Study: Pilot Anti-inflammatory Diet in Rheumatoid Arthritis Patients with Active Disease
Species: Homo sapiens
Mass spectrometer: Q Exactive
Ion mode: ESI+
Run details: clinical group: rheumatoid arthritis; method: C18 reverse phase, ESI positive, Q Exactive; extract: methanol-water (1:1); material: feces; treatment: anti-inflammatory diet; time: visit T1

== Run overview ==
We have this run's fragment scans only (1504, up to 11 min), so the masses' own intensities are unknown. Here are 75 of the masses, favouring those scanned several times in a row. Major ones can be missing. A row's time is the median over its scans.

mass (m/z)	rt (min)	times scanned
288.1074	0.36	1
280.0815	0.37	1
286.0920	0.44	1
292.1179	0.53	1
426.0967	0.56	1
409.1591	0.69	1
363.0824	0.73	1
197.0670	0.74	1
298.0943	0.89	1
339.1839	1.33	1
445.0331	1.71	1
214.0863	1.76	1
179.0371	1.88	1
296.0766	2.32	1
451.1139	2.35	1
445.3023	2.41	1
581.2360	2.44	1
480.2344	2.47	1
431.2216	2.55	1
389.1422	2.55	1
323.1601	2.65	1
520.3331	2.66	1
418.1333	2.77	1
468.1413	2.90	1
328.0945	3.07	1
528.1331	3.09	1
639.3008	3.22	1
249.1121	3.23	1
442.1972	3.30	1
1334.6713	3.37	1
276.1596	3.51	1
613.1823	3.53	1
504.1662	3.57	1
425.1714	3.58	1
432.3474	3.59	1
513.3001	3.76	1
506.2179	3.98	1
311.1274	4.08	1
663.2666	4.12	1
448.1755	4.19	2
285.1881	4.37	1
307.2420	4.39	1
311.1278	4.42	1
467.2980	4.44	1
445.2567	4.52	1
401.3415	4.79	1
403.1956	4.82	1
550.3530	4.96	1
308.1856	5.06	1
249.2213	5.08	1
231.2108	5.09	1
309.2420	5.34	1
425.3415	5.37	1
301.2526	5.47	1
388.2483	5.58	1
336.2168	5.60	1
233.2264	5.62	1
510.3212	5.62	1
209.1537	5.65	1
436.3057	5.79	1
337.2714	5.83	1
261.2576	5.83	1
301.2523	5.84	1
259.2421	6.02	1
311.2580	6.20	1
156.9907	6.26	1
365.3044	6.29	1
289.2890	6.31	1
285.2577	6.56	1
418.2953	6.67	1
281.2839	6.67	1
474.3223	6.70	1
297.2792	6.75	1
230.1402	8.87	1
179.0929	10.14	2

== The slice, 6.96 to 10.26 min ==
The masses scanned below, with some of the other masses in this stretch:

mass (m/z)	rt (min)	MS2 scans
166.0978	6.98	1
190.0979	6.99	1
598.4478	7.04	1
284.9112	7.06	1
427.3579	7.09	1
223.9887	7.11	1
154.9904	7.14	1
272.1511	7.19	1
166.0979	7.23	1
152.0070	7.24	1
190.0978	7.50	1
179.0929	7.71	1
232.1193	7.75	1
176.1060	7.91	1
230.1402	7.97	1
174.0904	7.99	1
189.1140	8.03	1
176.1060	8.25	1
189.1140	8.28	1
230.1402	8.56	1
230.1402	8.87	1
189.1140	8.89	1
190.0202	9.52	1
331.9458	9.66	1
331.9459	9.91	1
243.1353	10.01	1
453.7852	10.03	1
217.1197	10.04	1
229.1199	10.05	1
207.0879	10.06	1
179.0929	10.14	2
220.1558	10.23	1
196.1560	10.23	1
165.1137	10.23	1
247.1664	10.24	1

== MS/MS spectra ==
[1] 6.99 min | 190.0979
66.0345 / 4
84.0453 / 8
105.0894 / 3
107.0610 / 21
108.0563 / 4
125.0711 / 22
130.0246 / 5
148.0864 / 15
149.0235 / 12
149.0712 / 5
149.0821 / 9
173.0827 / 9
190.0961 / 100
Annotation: Losses from the precursor: C2H2O to 148.0864. Low-mass fragments fit 149.0821 C7H9N4+, 108.0563 C5H6N3+, 107.0610 C6H7N2+.

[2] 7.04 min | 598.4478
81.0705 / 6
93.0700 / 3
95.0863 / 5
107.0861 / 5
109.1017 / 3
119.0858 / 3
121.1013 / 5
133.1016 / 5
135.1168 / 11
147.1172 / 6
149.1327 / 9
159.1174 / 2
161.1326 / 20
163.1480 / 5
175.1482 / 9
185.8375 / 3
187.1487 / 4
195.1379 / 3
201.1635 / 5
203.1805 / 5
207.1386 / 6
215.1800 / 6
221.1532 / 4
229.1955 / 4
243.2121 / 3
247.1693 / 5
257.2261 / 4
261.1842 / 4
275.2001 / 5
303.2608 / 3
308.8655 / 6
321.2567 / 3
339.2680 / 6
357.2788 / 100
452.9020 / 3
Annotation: Ion C37H60NO5+, likely [M+NH4]+ of C37H56O5; structure open. Confidence 0.73.
Peaks: 81.0705 C6H9+; 95.0863 C7H11+; 107.0861 C8H11+; 121.1013 C9H13+; 133.1016 C10H13+; 135.1168 C10H15+; 147.1172 C11H15+; 149.1327 C11H17+; 161.1326 C12H17+; 163.1480 C12H19+; 175.1482 C13H19+; 187.1487 C14H19+; 201.1635 C15H21+; 203.1805 C15H23+; 207.1386 C13H19O2+; 215.1800 C16H23+; 247.1693 C16H23O2+; 339.2680 C24H35O+; 357.2788 C24H37O2+

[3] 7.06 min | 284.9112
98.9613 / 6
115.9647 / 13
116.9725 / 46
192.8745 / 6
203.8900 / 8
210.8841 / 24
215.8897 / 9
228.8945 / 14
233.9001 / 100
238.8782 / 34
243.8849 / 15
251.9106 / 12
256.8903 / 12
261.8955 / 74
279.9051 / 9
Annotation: Reads as inorganic or metal-containing ion. Confidence 0.80.

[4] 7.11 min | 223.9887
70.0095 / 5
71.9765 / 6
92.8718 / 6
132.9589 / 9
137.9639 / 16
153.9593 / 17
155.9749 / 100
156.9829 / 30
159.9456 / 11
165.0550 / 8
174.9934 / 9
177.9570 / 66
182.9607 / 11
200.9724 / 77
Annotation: Reads as inorganic or metal-containing ion. Confidence 0.80.

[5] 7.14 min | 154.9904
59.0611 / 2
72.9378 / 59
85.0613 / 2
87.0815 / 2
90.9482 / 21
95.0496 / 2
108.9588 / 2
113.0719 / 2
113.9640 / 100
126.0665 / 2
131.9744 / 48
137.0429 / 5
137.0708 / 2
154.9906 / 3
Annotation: Reads as inorganic or metal-containing ion. Confidence 0.80.

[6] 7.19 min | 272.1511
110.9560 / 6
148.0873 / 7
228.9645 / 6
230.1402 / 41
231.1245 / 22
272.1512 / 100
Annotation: Ion formula probably C14H18N5O+. This scan alone may not settle the call. Confidence 0.60.
Peaks: 148.0873 C8H10N3+; 230.1402 C12H16N5+ loss of C2H2O; 231.1245 C12H15N4O+ loss of C2H3N; 272.1512 C14H18N5O+ precursor

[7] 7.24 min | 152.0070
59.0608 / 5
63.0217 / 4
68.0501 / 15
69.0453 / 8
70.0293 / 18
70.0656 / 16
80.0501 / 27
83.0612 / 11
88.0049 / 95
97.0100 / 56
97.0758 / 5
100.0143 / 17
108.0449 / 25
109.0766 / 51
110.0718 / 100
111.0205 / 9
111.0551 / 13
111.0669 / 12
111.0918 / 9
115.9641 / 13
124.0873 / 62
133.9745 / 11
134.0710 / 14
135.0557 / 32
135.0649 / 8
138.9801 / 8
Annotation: Not annotated.

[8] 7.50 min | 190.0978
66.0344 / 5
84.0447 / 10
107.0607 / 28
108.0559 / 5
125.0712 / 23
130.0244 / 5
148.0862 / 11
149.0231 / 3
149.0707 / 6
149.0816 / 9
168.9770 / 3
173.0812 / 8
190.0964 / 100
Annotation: Low-mass fragments fit 108.0559 C5H6N3+, 107.0607 C6H7N2+, 84.0447 C4H6NO+, 66.0344 C4H4N+. Possible markers: 84.0447 (glutamate or glutamine fragment).

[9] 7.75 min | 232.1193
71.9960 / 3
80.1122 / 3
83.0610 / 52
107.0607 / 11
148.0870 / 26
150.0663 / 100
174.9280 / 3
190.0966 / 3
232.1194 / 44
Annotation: Ion formula probably C11H14N5O+. The call may need more than this one scan. Confidence 0.70.
Peaks: 83.0610 C4H7N2+; 107.0607 C6H7N2+; 148.0870 C8H10N3+ loss of C3H4N2O; 150.0663 C7H8N3O+ loss of C4H6N2; 232.1194 C11H14N5O+ precursor

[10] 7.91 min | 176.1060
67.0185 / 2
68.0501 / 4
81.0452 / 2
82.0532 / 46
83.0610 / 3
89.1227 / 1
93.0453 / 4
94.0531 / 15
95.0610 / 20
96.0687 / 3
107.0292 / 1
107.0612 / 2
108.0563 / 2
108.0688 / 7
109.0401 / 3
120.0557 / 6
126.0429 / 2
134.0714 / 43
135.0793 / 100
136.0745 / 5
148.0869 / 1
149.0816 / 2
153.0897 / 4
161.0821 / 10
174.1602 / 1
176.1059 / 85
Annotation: Low-mass fragments fit 161.0821 C8H9N4+, 134.0714 C7H8N3+, 120.0557 C6H6N3+.

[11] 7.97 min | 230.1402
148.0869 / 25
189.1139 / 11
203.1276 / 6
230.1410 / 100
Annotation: Ion formula probably C12H16N5+. Confidence 0.89.
Peaks: 148.0869 C8H10N3+ loss of C4H6N2; 189.1139 C10H13N4+ loss of C2H3N; 230.1410 C12H16N5+ precursor

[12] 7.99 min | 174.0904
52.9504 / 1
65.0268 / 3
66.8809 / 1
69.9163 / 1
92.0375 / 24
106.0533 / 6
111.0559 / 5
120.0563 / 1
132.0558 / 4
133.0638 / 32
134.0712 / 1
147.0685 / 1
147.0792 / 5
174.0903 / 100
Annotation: Losses from the precursor: HCN to 147.0792. Low-mass fragments fit 132.0558 C7H6N3+.

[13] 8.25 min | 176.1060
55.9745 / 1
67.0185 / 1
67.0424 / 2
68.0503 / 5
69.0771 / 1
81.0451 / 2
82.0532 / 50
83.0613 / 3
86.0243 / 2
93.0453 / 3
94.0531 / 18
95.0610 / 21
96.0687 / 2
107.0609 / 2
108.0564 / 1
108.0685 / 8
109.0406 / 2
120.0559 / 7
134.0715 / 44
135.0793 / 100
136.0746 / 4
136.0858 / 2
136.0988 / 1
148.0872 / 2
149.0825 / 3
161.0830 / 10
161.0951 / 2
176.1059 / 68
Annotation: Low-mass fragments fit 161.0830 C8H9N4+, 134.0715 C7H8N3+, 120.0559 C6H6N3+.

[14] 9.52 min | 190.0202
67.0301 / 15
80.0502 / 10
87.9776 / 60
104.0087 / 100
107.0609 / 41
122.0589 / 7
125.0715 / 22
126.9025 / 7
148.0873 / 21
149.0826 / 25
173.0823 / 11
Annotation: Unassigned.

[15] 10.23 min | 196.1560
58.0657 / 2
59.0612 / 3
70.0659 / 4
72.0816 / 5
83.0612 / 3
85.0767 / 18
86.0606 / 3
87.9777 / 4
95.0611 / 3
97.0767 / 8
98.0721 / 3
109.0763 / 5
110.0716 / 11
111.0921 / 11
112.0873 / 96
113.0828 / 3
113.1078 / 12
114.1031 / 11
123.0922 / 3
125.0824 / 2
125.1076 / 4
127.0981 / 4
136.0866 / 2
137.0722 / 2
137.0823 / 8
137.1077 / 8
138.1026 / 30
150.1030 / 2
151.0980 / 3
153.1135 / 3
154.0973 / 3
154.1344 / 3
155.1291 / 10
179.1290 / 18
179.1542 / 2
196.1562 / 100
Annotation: Ion formula probably C9H18N5+. This scan alone may not settle the call. Confidence 0.88.
Peaks: 72.0816 C4H10N+; 85.0767 C4H9N2+; 97.0767 C5H9N2+ loss of C4H9N3; 109.0763 C6H9N2+ loss of C3H9N3; 110.0716 C5H8N3+ loss of C4H10N2; 111.0921 C6H11N2+ loss of C3H7N3; 112.0873 C5H10N3+ loss of C4H8N2; 113.1078 C6H13N2+ loss of C3H5N3; 114.1031 C5H12N3+ loss of C4H6N2; 137.0823 C6H9N4+ loss of C3H9N; 137.1077 C8H13N2+ loss of CH5N3; 138.1026 C7H12N3+ loss of C2H6N2; 155.1291 C7H15N4+ loss of C2H3N; 179.1290 C9H15N4+ loss of NH3; 196.1562 C9H18N5+ precursor

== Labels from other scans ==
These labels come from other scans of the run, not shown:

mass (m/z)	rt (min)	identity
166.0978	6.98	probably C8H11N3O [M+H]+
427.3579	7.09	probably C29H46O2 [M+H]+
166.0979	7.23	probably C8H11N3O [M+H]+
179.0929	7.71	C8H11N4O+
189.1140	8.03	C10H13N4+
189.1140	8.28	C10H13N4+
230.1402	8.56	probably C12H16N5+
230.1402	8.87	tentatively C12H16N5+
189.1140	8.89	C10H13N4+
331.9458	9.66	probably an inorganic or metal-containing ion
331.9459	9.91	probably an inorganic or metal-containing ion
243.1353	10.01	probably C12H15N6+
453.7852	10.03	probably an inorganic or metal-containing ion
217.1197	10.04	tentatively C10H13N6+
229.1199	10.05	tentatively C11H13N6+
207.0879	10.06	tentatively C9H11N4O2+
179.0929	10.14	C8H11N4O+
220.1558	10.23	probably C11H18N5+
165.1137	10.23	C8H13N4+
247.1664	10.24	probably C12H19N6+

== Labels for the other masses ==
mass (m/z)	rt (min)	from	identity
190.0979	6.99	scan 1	unknown
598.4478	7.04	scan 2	probably C37H56O5 [M+NH4]+
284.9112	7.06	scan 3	probably an inorganic or metal-containing ion
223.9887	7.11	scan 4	probably an inorganic or metal-containing ion
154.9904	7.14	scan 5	probably an inorganic or metal-containing ion
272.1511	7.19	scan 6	tentatively C14H18N5O+
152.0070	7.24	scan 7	unknown
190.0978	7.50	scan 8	unknown
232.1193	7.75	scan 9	tentatively C11H14N5O+
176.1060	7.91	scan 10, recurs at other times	unknown (perhaps background, or a peak's tail)
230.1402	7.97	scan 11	tentatively C12H16N5+
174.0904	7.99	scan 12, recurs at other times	unknown (perhaps background, or a peak's tail)
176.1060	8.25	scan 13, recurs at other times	unknown (perhaps background, or a peak's tail)
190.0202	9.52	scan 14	unknown
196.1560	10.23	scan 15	tentatively C9H18N5+